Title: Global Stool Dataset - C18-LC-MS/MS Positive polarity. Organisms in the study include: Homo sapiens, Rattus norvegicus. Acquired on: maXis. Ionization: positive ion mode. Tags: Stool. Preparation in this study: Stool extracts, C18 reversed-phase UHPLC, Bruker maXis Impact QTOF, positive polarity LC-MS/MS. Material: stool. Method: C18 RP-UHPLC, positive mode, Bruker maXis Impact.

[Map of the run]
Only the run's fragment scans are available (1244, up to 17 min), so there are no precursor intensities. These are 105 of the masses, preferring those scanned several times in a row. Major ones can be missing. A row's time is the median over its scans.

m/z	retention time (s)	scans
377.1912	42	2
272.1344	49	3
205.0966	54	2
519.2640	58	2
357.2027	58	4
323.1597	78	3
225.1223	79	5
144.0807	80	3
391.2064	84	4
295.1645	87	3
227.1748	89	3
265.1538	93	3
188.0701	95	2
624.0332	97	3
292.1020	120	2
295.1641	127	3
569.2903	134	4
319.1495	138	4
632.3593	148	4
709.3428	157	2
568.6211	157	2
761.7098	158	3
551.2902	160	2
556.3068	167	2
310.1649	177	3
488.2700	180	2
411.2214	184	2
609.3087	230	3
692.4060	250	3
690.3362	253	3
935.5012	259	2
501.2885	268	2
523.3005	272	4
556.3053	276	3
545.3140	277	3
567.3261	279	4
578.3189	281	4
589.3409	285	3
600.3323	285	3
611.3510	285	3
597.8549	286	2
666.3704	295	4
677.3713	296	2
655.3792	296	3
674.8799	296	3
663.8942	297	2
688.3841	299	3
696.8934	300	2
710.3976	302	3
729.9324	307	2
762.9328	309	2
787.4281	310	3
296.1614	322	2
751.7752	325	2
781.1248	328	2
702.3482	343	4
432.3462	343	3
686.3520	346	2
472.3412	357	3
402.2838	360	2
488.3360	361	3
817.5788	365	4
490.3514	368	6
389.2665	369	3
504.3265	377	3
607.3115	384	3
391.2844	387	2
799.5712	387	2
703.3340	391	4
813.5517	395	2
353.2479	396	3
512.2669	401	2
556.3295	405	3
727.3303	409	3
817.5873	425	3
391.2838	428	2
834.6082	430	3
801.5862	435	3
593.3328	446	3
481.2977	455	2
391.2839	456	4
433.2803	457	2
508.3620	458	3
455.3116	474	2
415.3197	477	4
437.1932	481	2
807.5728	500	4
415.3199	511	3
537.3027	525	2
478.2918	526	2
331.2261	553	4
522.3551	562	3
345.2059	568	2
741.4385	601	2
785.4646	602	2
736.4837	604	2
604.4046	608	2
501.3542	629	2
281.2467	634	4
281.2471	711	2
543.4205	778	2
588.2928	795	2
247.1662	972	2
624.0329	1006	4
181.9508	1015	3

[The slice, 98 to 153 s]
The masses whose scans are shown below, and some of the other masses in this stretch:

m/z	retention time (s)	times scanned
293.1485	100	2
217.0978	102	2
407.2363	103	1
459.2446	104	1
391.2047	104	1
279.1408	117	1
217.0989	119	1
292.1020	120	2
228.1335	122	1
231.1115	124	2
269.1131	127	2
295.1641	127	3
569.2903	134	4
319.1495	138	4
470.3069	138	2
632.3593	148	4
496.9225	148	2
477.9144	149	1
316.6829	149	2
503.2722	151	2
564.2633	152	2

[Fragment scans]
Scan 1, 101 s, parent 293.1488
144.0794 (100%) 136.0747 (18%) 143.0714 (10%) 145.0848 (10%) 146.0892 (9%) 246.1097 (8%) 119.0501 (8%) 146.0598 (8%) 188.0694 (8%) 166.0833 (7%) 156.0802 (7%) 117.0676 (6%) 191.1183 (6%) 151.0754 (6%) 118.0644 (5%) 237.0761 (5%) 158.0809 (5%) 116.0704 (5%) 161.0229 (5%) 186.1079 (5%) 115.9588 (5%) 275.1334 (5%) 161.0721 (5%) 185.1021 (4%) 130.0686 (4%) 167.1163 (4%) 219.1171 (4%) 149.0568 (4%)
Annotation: Ion formula probably C15H21N2O4+. Estimated probability 0.55. Class: Indoles and derivatives.
Fragment ions:
  m/z 116.0704 C5H10NO2+
  m/z 118.0644 C8H8N+
  m/z 136.0747 C8H10NO+
  m/z 143.0714 C10H9N+•
  m/z 144.0794 C10H10N+
  m/z 146.0598 C9H8NO+
  m/z 151.0754 C9H11O2+
  m/z 156.0802 C11H10N+
  m/z 158.0809 C7H12NO3+
  m/z 161.0229 C9H5O3+
  m/z 167.1163 C9H15N2O+
  m/z 188.0694 C11H10NO2+
  m/z 191.1183 C11H15N2O+

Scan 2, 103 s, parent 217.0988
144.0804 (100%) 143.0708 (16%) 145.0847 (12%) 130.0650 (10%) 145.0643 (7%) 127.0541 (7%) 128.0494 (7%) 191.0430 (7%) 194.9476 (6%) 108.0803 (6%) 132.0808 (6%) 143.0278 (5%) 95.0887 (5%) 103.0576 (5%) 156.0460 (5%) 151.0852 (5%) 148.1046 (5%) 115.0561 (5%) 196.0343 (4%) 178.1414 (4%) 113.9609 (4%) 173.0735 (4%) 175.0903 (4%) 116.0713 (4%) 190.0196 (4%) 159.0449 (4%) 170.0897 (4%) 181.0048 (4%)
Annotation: Fragments with one fitting formula: 132.0808 C9H10N+, 130.0650 C9H8N+, 128.0494 C9H6N+, 127.0541 C10H7+, 108.0803 C7H10N+.

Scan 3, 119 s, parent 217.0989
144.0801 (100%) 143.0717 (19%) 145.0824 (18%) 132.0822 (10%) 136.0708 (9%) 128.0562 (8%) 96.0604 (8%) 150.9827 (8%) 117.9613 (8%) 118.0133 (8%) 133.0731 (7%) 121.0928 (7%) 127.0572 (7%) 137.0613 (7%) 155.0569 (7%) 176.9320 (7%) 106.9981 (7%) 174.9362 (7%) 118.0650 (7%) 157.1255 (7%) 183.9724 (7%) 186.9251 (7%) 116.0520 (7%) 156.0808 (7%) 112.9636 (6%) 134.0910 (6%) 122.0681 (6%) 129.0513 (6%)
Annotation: Fragments with one fitting formula: 156.0808 C11H10N+, 118.0650 C8H8N+.

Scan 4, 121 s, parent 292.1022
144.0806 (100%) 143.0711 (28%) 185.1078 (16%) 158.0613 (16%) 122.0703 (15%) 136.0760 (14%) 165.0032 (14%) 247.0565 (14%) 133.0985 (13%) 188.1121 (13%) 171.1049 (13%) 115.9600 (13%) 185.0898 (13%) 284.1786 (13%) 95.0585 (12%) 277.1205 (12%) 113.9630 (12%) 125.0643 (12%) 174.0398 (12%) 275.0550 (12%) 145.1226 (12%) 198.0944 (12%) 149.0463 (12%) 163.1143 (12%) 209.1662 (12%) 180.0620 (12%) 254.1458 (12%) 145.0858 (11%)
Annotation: Fragments with one fitting formula: 144.0806 C10H10N+, 136.0760 C8H10NO+, 122.0703 C6H8N3+.

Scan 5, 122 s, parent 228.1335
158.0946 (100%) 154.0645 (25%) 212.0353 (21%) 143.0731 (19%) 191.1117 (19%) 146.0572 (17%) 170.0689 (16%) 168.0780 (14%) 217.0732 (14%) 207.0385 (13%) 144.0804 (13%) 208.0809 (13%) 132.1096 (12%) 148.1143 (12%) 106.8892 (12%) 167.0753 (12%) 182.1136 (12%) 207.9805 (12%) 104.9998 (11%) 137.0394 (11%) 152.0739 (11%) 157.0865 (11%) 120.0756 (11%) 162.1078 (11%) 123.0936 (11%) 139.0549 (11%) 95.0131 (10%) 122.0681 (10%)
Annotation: Fragments with one fitting formula: 95.0131 C5H3O2+.

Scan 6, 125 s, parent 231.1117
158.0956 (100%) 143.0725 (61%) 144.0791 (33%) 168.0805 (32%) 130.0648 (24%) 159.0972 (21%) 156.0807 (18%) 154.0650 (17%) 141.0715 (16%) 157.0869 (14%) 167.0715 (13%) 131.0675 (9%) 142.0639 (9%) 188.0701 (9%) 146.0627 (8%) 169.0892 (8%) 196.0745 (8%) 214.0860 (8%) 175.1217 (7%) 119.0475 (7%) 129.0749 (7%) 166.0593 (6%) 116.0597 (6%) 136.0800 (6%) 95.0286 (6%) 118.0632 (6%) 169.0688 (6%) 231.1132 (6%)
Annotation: [M+H]+ of C13H14N2O2. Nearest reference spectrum Tetrahydroharman-3-carboxylic acid, CC1NC(C(=O)O)Cc2c1[nH]c1ccccc21; the fit is partial, so an isomer is as likely.
Fragment ions:
  m/z 130.0648 C9H8N+
  m/z 142.0639 C10H8N+
  m/z 143.0725 C10H9N+•
  m/z 144.0791 C10H10N+
  m/z 154.0650 C11H8N+
  m/z 156.0807 C11H10N+
  m/z 157.0869 C11H11N+•
  m/z 158.0956 C11H12N+
  m/z 167.0715 C12H9N+•
  m/z 168.0805 C12H10N+
  m/z 188.0701 C11H10NO2+
  m/z 196.0745 C13H10NO+
  m/z 214.0860 C13H12NO2+
  m/z 231.1132 C13H15N2O2+ (precursor)

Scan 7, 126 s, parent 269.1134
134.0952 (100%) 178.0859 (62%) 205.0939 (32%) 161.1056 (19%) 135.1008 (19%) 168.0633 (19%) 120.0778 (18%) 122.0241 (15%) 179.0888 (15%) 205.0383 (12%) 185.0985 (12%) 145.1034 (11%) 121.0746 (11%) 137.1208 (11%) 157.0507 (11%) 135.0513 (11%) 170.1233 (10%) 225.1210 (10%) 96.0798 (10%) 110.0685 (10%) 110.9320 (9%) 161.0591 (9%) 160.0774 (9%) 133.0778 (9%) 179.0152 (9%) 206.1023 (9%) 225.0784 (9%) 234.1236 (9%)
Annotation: Candidate ion formulas, none certain: C12H17N2O5+, score 0.29.

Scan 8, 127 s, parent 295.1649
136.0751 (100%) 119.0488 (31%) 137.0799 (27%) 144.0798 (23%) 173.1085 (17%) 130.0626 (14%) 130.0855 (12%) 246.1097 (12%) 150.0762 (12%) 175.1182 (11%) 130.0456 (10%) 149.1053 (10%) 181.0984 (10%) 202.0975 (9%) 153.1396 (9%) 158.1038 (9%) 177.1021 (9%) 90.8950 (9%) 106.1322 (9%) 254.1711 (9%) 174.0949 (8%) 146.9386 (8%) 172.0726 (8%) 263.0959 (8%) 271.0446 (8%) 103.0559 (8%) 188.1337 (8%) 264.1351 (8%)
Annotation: Likely formula C15H22N2O4 ([M+H]+, ion C15H23N2O4+). Estimated probability 0.95.
Chance of each structure for C15H22N2O4 [M+H]+:
  H-Tyr-Ile-OH, CCC(C)C(NC(=O)C(N)Cc1ccc(O)cc1)C(=O)O 0.07
  H-Tyr-Leu-OH, CC(C)CC(NC(=O)C(N)Cc1ccc(O)cc1)C(=O)O 0.05
  H-Leu-Tyr-OH, CC(C)CC(N)C(=O)NC(Cc1ccc(O)cc1)C(=O)O 0.05
  something else 0.83
Fragment ions:
  m/z 119.0488 C8H7O+
  m/z 130.0855 C6H12NO2+
  m/z 136.0751 C8H10NO+
  m/z 144.0798 C10H10N+
  m/z 150.0762 C5H12NO4+
  m/z 177.1021 C10H13N2O+

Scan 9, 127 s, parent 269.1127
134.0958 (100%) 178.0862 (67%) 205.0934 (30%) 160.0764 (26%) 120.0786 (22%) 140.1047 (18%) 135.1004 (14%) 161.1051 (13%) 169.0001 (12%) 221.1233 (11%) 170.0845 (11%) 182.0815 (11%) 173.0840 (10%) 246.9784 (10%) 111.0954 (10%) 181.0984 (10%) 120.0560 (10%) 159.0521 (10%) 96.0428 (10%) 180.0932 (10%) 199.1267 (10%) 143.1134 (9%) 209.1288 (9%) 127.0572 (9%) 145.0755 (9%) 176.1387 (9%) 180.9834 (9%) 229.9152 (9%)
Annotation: Ion formula probably C12H17N2O5+. Estimated probability 0.54.
Fragment ions:
  m/z 134.0958 C9H12N+
  m/z 145.0755 C9H9N2+
  m/z 170.0845 C11H10N2+•
  m/z 173.0840 C11H11NO+•
  m/z 178.0862 C10H12NO2+
  m/z 182.0815 C9H12NO3+

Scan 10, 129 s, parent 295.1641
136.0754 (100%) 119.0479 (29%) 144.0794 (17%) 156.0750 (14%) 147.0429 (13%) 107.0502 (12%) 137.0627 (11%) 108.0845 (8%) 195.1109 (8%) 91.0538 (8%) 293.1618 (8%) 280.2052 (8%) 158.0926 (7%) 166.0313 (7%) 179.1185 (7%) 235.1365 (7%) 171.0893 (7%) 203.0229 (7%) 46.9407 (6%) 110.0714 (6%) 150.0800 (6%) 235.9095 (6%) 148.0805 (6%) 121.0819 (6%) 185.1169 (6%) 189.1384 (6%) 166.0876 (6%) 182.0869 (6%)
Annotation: Likely formula C15H22N2O4 ([M+H]+, ion C15H23N2O4+). Estimated probability 0.86. Class: Carboxylic acids and derivatives.
Fragment ions:
  m/z 91.0538 C7H7+
  m/z 119.0479 C8H7O+
  m/z 136.0754 C8H10NO+
  m/z 144.0794 C10H10N+
  m/z 147.0429 C9H7O2+
  m/z 179.1185 C10H15N2O+
  m/z 185.1169 C10H17O3+
  m/z 189.1384 C12H17N2+
  m/z 195.1109 C10H15N2O2+

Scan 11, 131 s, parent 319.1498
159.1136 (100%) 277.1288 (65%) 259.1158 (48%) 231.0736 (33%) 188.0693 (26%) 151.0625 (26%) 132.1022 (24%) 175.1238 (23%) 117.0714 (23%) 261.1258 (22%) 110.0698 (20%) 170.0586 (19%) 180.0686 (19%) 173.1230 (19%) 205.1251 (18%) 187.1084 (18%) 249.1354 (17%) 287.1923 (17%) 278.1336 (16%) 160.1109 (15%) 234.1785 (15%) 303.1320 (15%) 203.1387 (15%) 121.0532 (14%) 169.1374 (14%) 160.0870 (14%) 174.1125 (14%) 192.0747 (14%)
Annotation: Neutral losses: C5H8O4 to 187.1084. Fragments with one fitting formula: 132.1022 C6H14NO2+.

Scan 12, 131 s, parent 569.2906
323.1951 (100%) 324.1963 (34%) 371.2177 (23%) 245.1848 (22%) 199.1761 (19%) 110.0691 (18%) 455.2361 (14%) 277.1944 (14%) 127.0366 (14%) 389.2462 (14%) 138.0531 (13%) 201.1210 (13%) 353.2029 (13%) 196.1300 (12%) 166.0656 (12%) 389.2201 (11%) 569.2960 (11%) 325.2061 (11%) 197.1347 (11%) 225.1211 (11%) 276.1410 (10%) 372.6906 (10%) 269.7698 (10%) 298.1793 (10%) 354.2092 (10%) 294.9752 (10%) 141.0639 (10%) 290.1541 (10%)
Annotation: Neutral losses: C12H20O10 to 245.1848.

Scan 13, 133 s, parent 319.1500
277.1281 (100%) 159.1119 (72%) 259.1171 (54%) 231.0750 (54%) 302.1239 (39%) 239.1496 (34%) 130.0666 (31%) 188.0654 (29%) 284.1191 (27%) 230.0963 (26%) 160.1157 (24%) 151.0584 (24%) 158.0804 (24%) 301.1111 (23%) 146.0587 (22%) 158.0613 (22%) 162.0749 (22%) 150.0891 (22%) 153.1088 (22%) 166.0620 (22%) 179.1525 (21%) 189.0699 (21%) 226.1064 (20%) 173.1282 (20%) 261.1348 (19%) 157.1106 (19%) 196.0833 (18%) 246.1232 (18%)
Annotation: Ion formula probably C14H19N6O3+. A better scan would help confirm this. Estimated probability 0.62.
Fragment ions:
  m/z 146.0587 C9H8NO+
  m/z 150.0891 C7H10N4+•
  m/z 158.0804 C7H12NO3+
  m/z 159.1119 C7H15N2O2+
  m/z 166.0620 C9H10O3+•
  m/z 179.1525 C11H19N2+
  m/z 226.1064 C12H12N5+
  m/z 231.0750 C12H11N2O3+
  m/z 246.1232 C13H16N3O2+
  m/z 259.1171 C13H15N4O2+
  m/z 261.1348 C13H17N4O2+
  m/z 277.1281 C13H17N4O3+
  m/z 302.1239 C14H16N5O3+

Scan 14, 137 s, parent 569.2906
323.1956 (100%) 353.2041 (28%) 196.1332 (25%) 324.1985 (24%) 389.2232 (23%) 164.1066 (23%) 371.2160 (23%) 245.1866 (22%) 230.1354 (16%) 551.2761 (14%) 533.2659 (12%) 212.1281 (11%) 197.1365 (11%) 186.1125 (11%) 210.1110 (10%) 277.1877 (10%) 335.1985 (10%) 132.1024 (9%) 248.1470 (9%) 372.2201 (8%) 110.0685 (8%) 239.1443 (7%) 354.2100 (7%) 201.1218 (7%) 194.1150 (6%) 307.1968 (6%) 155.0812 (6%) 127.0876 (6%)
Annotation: Neutral losses: 2 H2O to 533.2659, C12H20O10 to 245.1866. Fragments with one fitting formula: 132.1024 C6H14NO2+.

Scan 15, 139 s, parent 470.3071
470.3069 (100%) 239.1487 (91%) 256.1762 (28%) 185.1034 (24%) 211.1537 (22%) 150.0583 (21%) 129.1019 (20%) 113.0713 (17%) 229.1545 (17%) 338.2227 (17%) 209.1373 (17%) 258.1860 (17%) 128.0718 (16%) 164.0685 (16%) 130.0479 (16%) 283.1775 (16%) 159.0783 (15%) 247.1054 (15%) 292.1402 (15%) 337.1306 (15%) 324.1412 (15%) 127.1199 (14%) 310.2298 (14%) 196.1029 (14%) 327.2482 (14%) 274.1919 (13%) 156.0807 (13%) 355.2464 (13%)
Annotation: Fragments with one fitting formula: 156.0807 C11H10N+, 113.0713 C5H9N2O+.

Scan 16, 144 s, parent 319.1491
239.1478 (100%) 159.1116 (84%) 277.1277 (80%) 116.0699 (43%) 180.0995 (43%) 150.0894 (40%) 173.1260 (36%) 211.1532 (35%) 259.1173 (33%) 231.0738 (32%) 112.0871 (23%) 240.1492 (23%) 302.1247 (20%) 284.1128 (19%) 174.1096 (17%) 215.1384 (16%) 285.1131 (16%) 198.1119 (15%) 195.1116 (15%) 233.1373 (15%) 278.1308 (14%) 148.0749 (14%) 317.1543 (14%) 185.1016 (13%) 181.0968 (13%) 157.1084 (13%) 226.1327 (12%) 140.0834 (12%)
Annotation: Ion formula probably C14H19N6O3+. A better scan would help confirm this. Estimated probability 0.69.
Fragment ions:
  m/z 112.0871 C5H10N3+
  m/z 116.0699 C5H10NO2+
  m/z 148.0749 C9H10NO+
  m/z 150.0894 C7H10N4+•
  m/z 157.1084 C6H13N4O+
  m/z 159.1116 C7H15N2O2+
  m/z 180.0995 C8H12N4O+•
  m/z 181.0968 C9H13N2O2+
  m/z 185.1016 C7H13N4O2+
  m/z 195.1116 C10H15N2O2+
  m/z 198.1119 C10H16NO3+
  m/z 231.0738 C10H9N5O2+•
  m/z 233.1373 C12H17N4O+
  m/z 259.1173 C13H15N4O2+
  m/z 277.1277 C13H17N4O3+
  m/z 284.1128 C14H14N5O2+
  m/z 302.1247 C14H16N5O3+

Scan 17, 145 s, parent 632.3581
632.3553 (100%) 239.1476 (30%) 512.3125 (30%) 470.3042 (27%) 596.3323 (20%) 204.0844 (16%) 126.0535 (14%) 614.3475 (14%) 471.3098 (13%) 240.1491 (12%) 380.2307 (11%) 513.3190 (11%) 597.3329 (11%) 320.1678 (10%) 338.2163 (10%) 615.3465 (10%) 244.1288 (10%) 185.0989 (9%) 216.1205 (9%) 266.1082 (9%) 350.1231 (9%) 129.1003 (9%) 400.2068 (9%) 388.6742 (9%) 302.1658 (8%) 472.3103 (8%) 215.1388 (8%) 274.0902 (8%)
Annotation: Candidate ion formulas, none certain: C33H55NNaO7S+, score 0.23. Neutral losses: H2O to 614.3475, C6H10O5 to 470.3042.

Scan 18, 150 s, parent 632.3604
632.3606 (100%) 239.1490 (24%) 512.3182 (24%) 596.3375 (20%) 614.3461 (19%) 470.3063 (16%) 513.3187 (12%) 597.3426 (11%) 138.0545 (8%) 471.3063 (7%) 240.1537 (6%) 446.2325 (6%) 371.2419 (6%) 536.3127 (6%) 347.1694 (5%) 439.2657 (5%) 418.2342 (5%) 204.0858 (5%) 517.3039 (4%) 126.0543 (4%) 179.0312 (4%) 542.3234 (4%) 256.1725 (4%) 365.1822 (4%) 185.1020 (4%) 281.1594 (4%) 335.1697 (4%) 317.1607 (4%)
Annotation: Candidate ion formulas, none certain: C35H54NO7S+, score 0.28. Neutral losses: H2O to 614.3461, 2 H2O to 596.3375, C6H10O5 to 470.3063.

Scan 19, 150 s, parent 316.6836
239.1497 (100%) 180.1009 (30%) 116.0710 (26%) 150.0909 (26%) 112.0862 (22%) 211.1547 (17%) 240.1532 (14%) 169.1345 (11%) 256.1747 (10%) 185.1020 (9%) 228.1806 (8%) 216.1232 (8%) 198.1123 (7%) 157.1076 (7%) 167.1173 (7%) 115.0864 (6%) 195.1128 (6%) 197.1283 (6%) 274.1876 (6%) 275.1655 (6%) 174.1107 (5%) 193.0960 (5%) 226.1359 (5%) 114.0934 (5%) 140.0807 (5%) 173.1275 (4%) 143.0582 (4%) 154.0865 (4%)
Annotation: Fragments with one fitting formula: 116.0710 C5H10NO2+, 115.0864 C5H11N2O+.

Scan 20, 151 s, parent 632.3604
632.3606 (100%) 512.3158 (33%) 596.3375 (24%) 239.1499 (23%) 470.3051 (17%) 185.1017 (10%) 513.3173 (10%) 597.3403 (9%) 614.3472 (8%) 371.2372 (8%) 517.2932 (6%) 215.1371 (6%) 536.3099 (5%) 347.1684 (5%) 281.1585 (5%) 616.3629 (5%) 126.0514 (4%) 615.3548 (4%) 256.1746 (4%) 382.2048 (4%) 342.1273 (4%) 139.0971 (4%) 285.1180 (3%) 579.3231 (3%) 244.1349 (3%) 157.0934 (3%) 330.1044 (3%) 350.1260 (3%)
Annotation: Neutral losses: H2O to 614.3472, 2 H2O to 596.3375, C6H10O5 to 470.3051.

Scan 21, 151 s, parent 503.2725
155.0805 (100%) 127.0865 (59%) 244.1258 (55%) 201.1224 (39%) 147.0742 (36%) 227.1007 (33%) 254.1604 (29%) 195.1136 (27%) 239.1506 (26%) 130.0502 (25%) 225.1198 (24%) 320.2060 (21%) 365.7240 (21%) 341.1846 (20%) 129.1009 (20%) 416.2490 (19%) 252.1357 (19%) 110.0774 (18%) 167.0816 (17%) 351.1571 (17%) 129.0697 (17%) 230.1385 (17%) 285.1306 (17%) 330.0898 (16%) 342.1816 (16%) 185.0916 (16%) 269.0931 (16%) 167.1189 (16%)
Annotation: Fragments with one fitting formula: 130.0502 C5H8NO3+, 129.0697 C10H9+.

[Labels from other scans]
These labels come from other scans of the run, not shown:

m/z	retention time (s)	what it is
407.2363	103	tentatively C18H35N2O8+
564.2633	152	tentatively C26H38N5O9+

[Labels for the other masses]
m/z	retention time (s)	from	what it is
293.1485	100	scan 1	tentatively C15H21N2O4+
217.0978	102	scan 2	unknown
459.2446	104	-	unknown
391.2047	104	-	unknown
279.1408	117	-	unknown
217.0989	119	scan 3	unknown
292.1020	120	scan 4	unknown
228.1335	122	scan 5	unknown
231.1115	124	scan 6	tentatively Tetrahydroharman-3-carboxylic acid or an isomer, C13H14N2O2 [M+H]+
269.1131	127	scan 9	tentatively C12H17N2O5+
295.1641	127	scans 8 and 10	probably C15H22N2O4 [M+H]+
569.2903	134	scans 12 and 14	unknown
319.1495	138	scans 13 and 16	tentatively C14H19N6O3+
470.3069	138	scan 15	unknown
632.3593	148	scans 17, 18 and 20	unknown
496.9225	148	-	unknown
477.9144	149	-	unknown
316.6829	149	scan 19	unknown
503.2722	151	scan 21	unknown